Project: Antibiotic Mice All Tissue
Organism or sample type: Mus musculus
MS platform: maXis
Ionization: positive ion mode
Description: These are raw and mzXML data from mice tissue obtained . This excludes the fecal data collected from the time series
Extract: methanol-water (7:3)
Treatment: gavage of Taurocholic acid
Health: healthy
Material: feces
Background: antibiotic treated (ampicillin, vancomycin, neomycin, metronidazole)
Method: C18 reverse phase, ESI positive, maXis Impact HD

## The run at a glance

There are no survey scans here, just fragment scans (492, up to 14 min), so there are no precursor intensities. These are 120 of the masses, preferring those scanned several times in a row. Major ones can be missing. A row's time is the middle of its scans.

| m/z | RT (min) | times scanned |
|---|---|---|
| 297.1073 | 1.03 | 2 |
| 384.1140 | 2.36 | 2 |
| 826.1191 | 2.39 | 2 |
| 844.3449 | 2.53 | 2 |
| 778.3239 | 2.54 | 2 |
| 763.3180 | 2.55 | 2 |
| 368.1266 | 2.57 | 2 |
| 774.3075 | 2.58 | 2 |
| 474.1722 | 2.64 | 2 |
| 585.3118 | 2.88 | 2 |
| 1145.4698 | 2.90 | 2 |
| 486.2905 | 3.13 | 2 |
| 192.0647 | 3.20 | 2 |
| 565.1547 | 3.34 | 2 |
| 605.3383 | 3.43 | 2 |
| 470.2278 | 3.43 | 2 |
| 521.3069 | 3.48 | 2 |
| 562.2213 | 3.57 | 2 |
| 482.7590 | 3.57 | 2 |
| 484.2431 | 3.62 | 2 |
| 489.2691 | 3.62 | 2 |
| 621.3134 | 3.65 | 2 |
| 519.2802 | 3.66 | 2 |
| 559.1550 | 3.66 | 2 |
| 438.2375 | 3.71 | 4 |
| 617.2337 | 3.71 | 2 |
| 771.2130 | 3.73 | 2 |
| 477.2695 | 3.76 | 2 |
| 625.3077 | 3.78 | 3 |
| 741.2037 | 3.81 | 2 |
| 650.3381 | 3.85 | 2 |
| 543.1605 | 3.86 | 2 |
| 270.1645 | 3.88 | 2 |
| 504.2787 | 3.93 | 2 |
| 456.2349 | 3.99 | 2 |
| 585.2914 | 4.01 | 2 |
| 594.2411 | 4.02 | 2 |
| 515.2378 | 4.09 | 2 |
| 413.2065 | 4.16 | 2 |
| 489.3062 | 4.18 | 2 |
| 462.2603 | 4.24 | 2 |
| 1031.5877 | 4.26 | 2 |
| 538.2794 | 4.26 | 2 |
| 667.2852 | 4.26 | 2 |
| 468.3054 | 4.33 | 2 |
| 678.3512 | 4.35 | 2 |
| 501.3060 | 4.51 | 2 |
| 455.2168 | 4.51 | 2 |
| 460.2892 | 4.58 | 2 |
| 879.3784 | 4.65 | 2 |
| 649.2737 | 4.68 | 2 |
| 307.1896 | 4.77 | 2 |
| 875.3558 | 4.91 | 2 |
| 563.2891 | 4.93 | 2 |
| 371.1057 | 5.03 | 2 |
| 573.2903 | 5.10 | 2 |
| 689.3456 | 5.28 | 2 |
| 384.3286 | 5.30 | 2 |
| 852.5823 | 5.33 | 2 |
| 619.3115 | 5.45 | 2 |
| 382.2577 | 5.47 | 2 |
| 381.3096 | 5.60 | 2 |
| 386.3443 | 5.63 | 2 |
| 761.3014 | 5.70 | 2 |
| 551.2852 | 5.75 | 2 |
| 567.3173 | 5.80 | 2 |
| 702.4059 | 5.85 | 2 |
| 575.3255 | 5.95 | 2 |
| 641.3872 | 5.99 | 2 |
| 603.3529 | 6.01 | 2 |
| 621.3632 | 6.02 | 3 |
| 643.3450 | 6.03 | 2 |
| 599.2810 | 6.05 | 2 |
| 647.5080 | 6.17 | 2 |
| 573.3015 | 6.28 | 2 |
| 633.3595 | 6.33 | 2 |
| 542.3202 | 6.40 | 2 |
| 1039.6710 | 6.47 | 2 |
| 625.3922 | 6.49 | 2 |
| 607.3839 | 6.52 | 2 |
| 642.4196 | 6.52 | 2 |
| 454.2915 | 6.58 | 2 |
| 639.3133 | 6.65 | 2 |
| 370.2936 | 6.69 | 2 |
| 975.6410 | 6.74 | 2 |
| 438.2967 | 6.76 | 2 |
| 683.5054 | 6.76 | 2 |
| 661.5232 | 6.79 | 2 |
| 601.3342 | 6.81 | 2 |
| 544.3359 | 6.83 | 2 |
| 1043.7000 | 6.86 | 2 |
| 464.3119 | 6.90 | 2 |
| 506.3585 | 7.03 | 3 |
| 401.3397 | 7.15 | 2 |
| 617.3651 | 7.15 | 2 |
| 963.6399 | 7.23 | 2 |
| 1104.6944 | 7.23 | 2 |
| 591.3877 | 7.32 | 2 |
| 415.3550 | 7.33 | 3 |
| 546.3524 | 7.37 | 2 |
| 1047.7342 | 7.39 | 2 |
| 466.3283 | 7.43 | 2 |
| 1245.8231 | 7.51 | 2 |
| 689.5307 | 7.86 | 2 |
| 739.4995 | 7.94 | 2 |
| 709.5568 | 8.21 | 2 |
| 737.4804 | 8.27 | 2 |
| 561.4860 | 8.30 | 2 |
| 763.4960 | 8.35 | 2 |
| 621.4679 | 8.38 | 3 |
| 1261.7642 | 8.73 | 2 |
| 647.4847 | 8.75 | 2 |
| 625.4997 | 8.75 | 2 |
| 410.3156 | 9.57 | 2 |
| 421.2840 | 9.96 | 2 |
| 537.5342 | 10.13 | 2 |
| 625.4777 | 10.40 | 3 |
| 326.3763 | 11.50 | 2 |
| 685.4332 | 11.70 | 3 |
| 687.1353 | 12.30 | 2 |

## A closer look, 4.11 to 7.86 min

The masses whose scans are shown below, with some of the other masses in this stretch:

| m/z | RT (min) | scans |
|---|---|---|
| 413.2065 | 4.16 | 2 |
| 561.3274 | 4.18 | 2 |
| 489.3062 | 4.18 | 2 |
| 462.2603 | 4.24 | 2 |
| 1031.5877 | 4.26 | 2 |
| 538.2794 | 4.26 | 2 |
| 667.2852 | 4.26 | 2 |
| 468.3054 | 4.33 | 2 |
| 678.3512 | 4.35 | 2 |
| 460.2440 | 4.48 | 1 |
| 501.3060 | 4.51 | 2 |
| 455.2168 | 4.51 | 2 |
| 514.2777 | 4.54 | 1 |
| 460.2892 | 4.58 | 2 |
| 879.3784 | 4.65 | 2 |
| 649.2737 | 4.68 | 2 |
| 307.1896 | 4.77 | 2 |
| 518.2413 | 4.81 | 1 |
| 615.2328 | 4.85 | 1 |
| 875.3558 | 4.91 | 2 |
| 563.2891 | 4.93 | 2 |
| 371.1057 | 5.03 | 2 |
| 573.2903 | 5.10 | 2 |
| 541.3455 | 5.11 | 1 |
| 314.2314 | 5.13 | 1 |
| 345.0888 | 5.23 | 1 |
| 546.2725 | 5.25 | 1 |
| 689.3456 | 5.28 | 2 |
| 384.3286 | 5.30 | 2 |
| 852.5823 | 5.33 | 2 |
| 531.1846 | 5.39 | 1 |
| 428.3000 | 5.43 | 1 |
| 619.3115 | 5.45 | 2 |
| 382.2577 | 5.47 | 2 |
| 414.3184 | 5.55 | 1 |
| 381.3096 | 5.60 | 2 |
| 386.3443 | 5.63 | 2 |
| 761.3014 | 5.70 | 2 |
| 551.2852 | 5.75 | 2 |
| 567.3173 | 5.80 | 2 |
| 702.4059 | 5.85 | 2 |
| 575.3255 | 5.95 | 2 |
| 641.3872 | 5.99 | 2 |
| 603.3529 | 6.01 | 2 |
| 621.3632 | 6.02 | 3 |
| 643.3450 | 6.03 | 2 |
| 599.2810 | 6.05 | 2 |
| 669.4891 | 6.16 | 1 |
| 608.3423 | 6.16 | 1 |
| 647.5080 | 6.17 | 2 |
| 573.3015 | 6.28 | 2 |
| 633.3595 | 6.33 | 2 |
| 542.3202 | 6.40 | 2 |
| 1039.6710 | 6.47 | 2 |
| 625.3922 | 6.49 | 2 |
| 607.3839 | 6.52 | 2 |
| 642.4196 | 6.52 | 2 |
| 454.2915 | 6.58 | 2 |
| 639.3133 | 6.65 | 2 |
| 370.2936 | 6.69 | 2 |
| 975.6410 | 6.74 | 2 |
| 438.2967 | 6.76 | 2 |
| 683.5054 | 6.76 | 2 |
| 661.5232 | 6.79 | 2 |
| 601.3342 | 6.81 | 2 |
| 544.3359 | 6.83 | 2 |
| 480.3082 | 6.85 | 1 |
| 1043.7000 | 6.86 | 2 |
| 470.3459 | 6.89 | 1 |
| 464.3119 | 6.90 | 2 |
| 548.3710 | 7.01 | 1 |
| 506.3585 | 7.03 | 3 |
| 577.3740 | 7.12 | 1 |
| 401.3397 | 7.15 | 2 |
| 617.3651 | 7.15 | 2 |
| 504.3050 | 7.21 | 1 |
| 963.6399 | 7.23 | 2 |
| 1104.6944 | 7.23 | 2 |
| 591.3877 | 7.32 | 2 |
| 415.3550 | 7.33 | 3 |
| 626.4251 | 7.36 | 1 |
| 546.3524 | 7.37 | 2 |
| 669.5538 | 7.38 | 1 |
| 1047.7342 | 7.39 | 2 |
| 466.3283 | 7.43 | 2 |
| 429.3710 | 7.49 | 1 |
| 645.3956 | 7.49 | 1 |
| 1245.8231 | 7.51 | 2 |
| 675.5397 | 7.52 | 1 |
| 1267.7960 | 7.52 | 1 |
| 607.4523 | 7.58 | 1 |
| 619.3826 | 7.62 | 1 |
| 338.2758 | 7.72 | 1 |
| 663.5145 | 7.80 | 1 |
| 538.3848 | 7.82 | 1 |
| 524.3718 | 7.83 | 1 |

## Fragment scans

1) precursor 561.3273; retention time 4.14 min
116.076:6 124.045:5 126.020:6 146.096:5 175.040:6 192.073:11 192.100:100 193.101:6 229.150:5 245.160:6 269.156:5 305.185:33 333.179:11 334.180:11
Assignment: C29H45N4O7+; most likely C29H44N4O7 as [M+H]+. No structure assigned. A better scan would help confirm this.
Peak formulas, by exact mass:
146.096: C10H12N+
245.160: C10H21N4O3+
305.185: C17H25N2O3+
333.179: C18H25N2O4+

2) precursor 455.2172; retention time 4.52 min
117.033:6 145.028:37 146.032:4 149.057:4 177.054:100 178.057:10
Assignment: The ion is C25H31N2O6+.
Peak formulas, by exact mass:
117.033: C8H5O+
145.028: C9H5O2+
177.054: C10H9O3+

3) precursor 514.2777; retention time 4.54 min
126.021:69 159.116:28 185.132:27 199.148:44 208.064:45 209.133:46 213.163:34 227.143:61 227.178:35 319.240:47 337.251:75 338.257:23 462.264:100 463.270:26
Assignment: The ion is C26H44NO7S+. Likely class: Steroids and steroid derivatives.
Peak formulas, by exact mass:
126.021: C2H8NO3S+
159.116: C12H15+
185.132: C14H17+
199.148: C15H19+
208.064: C7H14NO4S+
209.133: C16H17+
213.163: C16H21+
227.143: C16H19O+
227.178: C17H23+
337.251: C24H33O+

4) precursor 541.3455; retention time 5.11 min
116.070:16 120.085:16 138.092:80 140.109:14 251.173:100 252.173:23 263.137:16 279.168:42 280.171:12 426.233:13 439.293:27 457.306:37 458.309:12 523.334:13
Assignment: Losses from the precursor: H2O to 523.334. By mass alone: 138.092 C8H12NO+, 116.070 C5H10NO2+. No confident formula. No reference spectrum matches.

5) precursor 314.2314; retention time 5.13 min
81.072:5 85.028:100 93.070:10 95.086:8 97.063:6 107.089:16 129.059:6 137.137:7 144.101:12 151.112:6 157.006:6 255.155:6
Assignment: The ion is C17H32NO4+. Likely class: Fatty Acyls.
Peak formulas, by exact mass:
85.028: C4H5O2+
93.070: C7H9+
95.086: C7H11+
144.101: C7H14NO2+
151.112: C10H15O+

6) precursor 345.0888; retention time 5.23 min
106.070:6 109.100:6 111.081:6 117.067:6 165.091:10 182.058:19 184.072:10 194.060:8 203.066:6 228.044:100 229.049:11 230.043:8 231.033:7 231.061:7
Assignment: By mass alone: 109.100 C8H13+. No confident formula. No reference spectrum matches.

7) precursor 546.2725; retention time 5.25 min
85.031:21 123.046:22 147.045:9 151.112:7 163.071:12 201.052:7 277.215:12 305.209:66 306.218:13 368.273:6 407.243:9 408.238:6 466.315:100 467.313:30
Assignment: C26H44NO9S+; most likely C26H43NO9S as [M+H]+. No structure assigned.
Peak formulas, by exact mass:
147.045: C9H7O2+
151.112: C10H15O+
277.215: C18H29O2+
305.209: C19H29O3+
306.218: C19H30O3+•
407.243: C23H35O6+
408.238: C22H34NO6+
466.315: C26H44NO6+
Possible structures for C26H43NO9S [M+H]+ (probability):
0.22 C[N+](C)(C)CC(CC(=O)[O-])OC(=O)CCCCCCCCCCCCc1cc(O)cc(OS(=O)(=O)O)c1 (in silico)
0.78 other

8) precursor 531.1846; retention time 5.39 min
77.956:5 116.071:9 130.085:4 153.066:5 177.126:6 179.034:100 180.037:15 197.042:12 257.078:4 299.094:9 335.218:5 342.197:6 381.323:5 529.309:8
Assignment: The ion is C27H31O11+.
Peak formulas, by exact mass:
177.126: C12H17O+
179.034: C9H7O4+

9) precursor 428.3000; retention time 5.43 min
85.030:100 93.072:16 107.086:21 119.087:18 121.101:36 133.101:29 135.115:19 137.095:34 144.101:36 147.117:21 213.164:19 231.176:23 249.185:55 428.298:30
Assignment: Fragments are those of a acylcarnitine. Mass fits CAR 16:2;O2, C23H41NO6, as [M+H]+.
Peak formulas, by exact mass:
107.086: C8H11+
121.101: C9H13+
133.101: C10H13+
144.101: C7H14NO2+
147.117: C11H15+
213.164: C16H21+
249.185: C16H25O2+
428.298: C23H42NO6+ precursor

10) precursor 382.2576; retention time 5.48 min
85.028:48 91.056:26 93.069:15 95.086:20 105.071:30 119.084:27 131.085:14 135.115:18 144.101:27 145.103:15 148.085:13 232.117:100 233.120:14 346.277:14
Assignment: Lipid: CAR 14:3;O (C21H35NO5, [M+H]+).
Peak formulas, by exact mass:
85.028: C4H5O2+
93.069: C7H9+
95.086: C7H11+
119.084: C9H11+
131.085: C10H11+
144.101: C7H14NO2+
232.117: C10H18NO5+

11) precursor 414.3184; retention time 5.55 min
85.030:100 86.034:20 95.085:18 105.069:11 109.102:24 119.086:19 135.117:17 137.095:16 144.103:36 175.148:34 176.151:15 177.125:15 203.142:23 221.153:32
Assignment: Ion formula probably C23H44NO5+. A better scan would help confirm this.

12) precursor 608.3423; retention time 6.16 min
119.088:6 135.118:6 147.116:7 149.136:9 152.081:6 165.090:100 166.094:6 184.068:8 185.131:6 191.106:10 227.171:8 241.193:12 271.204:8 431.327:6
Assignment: By mass alone: 147.116 C11H15+, 135.118 C10H15+. No confident formula. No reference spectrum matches.

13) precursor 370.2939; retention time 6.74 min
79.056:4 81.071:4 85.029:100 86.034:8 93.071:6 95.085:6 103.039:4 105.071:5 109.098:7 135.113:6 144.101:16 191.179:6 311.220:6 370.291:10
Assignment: [M+H]+ of CAR 14:1, C21H39NO4 (rule-based lipid annotation). Double-bond position and branching are not determined.
Peak formulas, by exact mass:
85.029: C4H5O2+
95.085: C7H11+
103.039: C4H7O3+
144.101: C7H14NO2+
191.179: C14H23+
370.291: C21H40NO4+ precursor

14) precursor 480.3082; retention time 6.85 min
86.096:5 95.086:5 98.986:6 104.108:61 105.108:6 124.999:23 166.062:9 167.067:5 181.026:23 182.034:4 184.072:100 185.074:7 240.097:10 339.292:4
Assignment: Lipid: LPC 15:1 (C23H46NO7P, [M+H]+).
Peak formulas, by exact mass:
86.096: C5H12N+
95.086: C7H11+
104.108: C5H14NO+
124.999: C2H6O4P+
166.062: C5H13NO3P+
181.026: C5H10O5P+

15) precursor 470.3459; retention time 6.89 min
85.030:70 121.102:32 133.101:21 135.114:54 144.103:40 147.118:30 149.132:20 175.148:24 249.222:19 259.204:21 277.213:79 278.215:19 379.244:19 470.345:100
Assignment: Lipid: CAR 19:2;O2 (C26H47NO6, [M+H]+).
Peak formulas, by exact mass:
121.102: C9H13+
133.101: C10H13+
149.132: C11H17+
175.148: C13H19+
249.222: C17H29O+
470.345: C26H48NO6+ precursor

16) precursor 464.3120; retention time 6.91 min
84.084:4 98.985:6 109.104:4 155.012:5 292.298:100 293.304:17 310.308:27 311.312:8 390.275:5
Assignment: LPE O-18:2, C23H46NO6P, [M+H]+ (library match).
Peak formulas, by exact mass:
292.298: C20H38N+
390.275: C20H41NO4P+

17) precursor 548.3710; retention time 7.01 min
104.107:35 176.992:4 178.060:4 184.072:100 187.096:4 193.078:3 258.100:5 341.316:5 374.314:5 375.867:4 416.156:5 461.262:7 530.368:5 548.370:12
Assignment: LPC 20:2, C28H54NO7P, [M+H]+; lysophosphatidylcholine by its class-specific fragments.
Peak formulas, by exact mass:
104.107: C5H14NO+
548.370: C28H55NO7P+ precursor

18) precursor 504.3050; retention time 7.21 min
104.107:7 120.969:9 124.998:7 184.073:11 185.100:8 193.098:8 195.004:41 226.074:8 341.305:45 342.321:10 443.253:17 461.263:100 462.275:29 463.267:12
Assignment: C23H48NO7P, [M+Na]+: LPE 18:0 or an isomer (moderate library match).
Peak formulas, by exact mass:
120.969: C2H2O4P+
341.305: C21H41O3+
443.253: C21H41NaO6P+
461.263: C21H43NaO7P+

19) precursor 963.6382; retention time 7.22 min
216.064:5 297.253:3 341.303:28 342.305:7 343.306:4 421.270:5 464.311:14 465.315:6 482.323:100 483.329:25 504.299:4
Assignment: Elutes with scan 18, and together they fit one molecule, C23H48NO7P, as [M+Na]+ there and [2M+H]+ here. So this ion is probably C46H97N2O14P2+.
Peak formulas, by exact mass:
216.064: C5H15NO6P+
341.303: C21H41O3+
464.311: C23H47NO6P+
482.323: C23H49NO7P+

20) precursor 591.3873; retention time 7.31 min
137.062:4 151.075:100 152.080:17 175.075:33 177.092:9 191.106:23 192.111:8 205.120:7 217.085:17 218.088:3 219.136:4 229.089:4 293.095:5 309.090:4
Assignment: The ion is C34H55O8+.
Peak formulas, by exact mass:
151.075: C9H11O2+
175.075: C11H11O2+
177.092: C11H13O2+
191.106: C12H15O2+
217.085: C13H13O3+

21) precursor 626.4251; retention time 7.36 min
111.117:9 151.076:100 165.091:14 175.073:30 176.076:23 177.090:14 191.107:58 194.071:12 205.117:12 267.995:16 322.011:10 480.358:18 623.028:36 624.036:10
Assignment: Ion formula probably C34H60NO9+. A better scan would help confirm this.
Peak formulas, by exact mass:
111.117: C8H15+
151.076: C9H11O2+
165.091: C10H13O2+
177.090: C11H13O2+
191.107: C12H15O2+
480.358: C32H48O3+•

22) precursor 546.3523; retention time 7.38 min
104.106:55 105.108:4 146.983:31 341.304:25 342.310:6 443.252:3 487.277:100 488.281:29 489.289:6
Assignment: [M+Na]+ of LPC 18:0, C26H54NO7P; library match, given at the level the spectrum supports.
Peak formulas, by exact mass:
104.106: C5H14NO+
146.983: C2H5NaO4P+
341.304: C21H41O3+
487.277: C23H45NaO7P+

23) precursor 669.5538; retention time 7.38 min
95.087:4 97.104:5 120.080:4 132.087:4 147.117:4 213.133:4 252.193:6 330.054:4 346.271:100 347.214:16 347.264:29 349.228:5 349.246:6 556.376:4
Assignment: Ion formula probably C40H74N2NaO4+. A better scan would help confirm this.
Peak formulas, by exact mass:
147.117: C11H15+
252.193: C13H27NNaO2+
346.271: C20H37NNaO2+
349.246: C18H34N2NaO3+

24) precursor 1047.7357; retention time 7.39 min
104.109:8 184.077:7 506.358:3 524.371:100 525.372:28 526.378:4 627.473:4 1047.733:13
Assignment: Appears at about the same time as scan 22, and the two masses fit one molecule, C26H54NO7P, as [M+Na]+ there and [2M+H]+ here. So this ion is probably C52H109N2O14P2+.

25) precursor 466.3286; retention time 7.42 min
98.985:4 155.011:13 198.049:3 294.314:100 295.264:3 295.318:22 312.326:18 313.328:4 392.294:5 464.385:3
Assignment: C23H49NO6P+; most likely C23H48NO6P as [M+H]+. No structure assigned. Likely class: Glycerophospholipids.
Peak formulas, by exact mass:
294.314: C20H40N+
312.326: C20H42NO+
392.294: C20H43NO4P+
Possible structures for C23H48NO6P [M+H]+ (probability):
0.09 CCCCCCCCC=CCCCCCCCCNCCOP(=O)(O)OCC(O)CO (in silico)
0.91 other

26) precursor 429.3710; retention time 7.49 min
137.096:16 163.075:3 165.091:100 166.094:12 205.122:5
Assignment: The ion is C29H49O2+.
Peak formulas, by exact mass:
137.096: C9H13O+
165.091: C10H13O2+
205.122: C13H17O2+

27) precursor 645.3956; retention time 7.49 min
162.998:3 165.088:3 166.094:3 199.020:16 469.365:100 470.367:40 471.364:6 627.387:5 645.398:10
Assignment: C35H58NaO9+; most likely C35H58O9 as [M+Na]+. No structure assigned.
Peak formulas, by exact mass:
199.020: C6H8NaO6+
469.365: C29H50NaO3+
627.387: C35H56NaO8+
645.398: C35H58NaO9+ precursor

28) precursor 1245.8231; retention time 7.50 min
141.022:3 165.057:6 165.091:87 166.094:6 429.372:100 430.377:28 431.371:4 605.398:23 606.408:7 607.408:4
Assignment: C70H117O18+; most likely C35H58O9 as [2M+H]+. No structure assigned. Another ion of the same compound would help confirm this.
Peak formulas, by exact mass:
165.091: C10H13O2+
429.372: C29H49O2+

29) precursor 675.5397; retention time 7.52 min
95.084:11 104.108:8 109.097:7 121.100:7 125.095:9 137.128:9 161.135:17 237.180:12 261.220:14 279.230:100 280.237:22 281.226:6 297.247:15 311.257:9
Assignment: Ion formula probably C37H76N2O6P+. A better scan would help confirm this.
Peak formulas, by exact mass:
121.100: C9H13+
261.220: C18H29O+
279.230: C18H31O2+
281.226: C21H29+
311.257: C19H35O3+

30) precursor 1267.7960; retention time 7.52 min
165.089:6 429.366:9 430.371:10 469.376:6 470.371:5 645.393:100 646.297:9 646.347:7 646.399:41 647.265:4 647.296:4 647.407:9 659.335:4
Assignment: Ion formula probably C70H116NaO18+. Much of the strong signal is not assigned to this ion.

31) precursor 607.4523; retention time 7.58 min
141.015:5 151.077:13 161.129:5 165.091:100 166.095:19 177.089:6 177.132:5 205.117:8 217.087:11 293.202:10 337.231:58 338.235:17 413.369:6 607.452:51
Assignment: The ion is C34H64NaO7+. A better scan would help confirm this.

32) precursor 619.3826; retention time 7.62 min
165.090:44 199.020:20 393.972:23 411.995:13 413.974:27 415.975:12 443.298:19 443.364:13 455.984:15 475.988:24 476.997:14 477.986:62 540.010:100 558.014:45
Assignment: Ion formula probably C35H55O9+. Much of the strong signal is not assigned to this ion.

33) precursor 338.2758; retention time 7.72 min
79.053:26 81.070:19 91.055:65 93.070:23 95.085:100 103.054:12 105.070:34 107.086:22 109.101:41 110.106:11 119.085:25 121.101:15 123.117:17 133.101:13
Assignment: By mass alone: 133.101 C10H13+, 123.117 C9H15+, 121.101 C9H13+, 119.085 C9H11+, 109.101 C8H13+, 107.086 C8H11+, 105.070 C8H9+, 103.054 C8H7+, 95.085 C7H11+, 93.070 C7H9+, 81.070 C6H9+, 79.053 C6H7+. No confident formula. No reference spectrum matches.

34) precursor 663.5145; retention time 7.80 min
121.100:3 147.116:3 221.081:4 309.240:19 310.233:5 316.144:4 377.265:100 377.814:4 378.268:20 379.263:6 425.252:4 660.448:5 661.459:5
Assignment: Ion formula probably C38H72NaO7+.
Peak formulas, by exact mass:
309.240: C17H34NaO3+
377.265: C21H38NaO4+

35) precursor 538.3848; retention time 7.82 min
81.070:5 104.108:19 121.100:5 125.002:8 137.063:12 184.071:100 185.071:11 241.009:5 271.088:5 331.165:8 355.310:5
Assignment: The ion is C27H57NO7P+. A better scan would help confirm this.

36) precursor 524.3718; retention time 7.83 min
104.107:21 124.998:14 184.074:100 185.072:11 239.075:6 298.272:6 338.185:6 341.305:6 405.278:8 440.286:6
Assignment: Level 3: LPC 18:0 | C26H54NO7P | [M+H]+.
Peak formulas, by exact mass:
104.107: C5H14NO+
184.074: C5H15NO4P+
341.305: C21H41O3+

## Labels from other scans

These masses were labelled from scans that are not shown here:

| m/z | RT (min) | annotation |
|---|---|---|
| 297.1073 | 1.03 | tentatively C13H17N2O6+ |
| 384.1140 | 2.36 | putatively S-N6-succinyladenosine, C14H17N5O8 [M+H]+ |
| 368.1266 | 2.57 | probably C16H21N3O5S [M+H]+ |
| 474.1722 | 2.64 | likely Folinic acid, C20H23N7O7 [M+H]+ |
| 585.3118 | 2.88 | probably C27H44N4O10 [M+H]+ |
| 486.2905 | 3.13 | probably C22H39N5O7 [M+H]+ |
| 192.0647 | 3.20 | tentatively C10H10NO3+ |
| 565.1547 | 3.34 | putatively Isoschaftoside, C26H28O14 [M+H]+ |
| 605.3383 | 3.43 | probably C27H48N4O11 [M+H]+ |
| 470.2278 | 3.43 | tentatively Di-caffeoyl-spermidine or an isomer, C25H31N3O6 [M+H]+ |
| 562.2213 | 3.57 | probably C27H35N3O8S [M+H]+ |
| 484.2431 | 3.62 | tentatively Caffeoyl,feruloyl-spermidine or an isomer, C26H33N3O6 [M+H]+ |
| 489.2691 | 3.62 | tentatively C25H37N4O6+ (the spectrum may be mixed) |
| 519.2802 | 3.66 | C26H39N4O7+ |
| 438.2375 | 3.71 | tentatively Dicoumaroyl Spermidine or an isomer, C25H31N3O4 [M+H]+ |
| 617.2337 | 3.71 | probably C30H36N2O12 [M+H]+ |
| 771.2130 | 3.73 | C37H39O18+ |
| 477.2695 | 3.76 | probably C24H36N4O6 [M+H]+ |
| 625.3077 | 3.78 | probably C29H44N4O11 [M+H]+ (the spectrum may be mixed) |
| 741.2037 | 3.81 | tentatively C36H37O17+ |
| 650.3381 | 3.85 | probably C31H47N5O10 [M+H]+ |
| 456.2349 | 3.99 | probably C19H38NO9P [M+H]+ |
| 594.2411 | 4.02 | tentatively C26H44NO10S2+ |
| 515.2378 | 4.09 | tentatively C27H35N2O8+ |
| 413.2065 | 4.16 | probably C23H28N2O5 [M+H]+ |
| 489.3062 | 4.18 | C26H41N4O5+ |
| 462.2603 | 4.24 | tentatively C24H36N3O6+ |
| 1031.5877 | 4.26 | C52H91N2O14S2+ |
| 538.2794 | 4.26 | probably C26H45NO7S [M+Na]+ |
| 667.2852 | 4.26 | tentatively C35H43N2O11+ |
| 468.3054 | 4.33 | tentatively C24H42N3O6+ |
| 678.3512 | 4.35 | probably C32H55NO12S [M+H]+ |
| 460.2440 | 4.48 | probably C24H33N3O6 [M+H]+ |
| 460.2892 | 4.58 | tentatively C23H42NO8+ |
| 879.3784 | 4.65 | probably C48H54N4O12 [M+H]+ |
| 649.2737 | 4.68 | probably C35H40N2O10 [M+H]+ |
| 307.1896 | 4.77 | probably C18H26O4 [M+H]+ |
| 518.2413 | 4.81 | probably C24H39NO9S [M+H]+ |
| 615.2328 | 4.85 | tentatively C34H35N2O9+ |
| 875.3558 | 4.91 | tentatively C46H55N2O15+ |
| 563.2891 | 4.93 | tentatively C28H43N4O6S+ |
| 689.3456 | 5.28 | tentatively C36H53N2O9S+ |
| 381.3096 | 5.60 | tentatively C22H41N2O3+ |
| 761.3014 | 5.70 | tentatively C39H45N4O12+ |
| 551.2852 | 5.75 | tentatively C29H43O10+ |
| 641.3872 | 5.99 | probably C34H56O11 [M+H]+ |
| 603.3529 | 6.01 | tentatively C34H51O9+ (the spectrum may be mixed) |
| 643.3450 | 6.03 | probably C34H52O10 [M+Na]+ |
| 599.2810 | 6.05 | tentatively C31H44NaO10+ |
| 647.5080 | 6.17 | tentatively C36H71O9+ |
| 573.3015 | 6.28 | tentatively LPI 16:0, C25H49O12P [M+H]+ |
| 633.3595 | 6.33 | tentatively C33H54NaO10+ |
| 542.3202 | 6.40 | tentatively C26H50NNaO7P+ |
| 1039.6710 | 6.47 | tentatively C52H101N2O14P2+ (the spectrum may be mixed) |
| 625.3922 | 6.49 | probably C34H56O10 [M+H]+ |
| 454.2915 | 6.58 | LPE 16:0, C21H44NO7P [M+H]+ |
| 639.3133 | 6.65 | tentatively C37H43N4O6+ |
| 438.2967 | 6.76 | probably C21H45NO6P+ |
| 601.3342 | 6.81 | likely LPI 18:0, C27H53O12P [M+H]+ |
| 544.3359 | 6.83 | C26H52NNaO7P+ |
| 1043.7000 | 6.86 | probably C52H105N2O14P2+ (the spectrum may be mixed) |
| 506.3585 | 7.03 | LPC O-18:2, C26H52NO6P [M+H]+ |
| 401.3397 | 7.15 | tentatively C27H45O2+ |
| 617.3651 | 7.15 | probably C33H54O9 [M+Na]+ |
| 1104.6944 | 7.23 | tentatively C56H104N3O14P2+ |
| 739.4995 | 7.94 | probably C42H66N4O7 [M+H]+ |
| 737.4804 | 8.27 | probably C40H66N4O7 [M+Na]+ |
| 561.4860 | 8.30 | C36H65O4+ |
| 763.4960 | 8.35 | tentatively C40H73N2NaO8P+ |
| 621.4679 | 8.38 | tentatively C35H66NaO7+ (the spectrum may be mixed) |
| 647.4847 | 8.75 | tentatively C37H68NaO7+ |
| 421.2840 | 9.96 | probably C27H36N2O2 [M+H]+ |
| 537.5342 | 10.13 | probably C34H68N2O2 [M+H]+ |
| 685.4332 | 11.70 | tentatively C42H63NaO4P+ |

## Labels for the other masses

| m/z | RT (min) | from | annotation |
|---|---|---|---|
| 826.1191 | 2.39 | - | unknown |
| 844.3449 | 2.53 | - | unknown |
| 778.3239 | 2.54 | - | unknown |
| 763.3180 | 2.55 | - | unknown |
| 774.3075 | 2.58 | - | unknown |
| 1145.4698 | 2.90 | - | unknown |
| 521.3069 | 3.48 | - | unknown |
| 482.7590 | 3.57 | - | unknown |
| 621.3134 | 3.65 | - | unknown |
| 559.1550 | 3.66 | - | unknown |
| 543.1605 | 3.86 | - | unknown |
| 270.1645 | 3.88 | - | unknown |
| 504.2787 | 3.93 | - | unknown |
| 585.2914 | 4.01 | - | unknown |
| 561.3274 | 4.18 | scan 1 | probably C29H44N4O7 [M+H]+ |
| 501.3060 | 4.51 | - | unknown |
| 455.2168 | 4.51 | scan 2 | C25H31N2O6+ |
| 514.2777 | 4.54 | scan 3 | C26H44NO7S+ |
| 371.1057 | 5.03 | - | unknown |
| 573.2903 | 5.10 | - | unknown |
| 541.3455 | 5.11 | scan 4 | unknown |
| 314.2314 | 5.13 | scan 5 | C17H32NO4+ |
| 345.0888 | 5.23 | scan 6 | unknown |
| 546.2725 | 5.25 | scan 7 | probably C26H43NO9S [M+H]+ |
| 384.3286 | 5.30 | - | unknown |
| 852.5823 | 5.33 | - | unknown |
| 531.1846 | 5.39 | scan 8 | C27H31O11+ |
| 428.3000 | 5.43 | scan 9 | CAR 16:2;O2, C23H41NO6 [M+H]+ |
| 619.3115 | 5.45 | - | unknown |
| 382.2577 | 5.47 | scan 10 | CAR 14:3;O, C21H35NO5 [M+H]+ |
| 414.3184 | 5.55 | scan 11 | tentatively C23H44NO5+ |
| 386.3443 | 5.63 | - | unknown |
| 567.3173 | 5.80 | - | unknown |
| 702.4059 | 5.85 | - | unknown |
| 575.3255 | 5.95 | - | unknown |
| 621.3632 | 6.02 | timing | probably [M+H]+ of the molecule that gives 643.3450 (C34H52O10) |
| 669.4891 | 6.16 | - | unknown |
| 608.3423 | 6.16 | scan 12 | unknown |
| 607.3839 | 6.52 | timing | probably [M+H-H2O]+ of the molecule that gives 625.3922 (C34H56O10) |
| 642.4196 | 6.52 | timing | probably [M+NH4]+ of the molecule that gives 625.3922 (C34H56O10) |
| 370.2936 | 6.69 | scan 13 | CAR 14:1, C21H39NO4 [M+H]+ |
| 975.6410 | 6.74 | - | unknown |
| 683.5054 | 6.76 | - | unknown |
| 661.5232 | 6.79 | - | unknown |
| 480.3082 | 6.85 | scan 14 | LPC 15:1, C23H46NO7P [M+H]+ |
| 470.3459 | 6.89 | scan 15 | CAR 19:2;O2, C26H47NO6 [M+H]+ |
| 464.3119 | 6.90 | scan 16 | putatively LPE O-18:2, C23H46NO6P [M+H]+ |
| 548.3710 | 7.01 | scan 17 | LPC 20:2, C28H54NO7P [M+H]+ |
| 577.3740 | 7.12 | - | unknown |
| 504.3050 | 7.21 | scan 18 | tentatively LPE 18:0 or an isomer, C23H48NO7P [M+Na]+ |
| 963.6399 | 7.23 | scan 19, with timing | probably [2M+H]+ of the molecule that gives 504.3050 (tentatively LPE 18:0 or an isomer) |
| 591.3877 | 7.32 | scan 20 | C34H55O8+ |
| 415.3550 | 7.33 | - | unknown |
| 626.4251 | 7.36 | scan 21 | tentatively C34H60NO9+ |
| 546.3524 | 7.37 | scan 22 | putatively LPC 18:0, C26H54NO7P [M+Na]+ |
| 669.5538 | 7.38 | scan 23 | tentatively C40H74N2NaO4+ |
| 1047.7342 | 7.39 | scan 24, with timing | probably [2M+H]+ of the molecule that gives 546.3524 (putatively LPC 18:0) |
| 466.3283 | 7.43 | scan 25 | probably C23H48NO6P [M+H]+ |
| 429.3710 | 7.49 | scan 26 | C29H49O2+ |
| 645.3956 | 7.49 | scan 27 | probably C35H58O9 [M+Na]+ |
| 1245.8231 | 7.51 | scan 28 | probably C35H58O9 [2M+H]+ |
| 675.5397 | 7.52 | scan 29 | tentatively C37H76N2O6P+ |
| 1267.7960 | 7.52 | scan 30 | tentatively C70H116NaO18+ (the spectrum may be mixed) |
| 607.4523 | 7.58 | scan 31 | probably C34H64NaO7+ |
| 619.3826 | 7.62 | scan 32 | tentatively C35H55O9+ (the spectrum may be mixed) |
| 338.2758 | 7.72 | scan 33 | unknown |
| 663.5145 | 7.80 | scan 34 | tentatively C38H72NaO7+ |
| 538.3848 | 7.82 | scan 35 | probably C27H57NO7P+ |
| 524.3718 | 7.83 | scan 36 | LPC 18:0, C26H54NO7P [M+H]+ |
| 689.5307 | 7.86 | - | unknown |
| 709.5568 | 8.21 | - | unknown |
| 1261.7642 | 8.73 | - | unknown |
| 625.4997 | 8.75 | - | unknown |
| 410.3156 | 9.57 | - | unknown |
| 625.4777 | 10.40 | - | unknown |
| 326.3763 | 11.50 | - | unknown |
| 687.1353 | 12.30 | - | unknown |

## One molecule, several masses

- At 6.03 min, 2 masses probably come from one molecule, C34H52O10: 643.3450 [M+Na]+ and 621.3632 [M+H]+.
- At 6.49 min, 3 masses probably come from one molecule, C34H56O10: 625.3922 [M+H]+, 642.4196 [M+NH4]+ and 607.3839 [M+H-H2O]+.
- At 7.21 min, 2 masses probably come from one molecule, tentatively LPE 18:0 or an isomer (C23H48NO7P): 504.3050 [M+Na]+ and 963.6399 [2M+H]+.
- At 7.37 min, 2 masses probably come from one molecule, putatively LPC 18:0 (C26H54NO7P): 546.3524 [M+Na]+ and 1047.7342 [2M+H]+.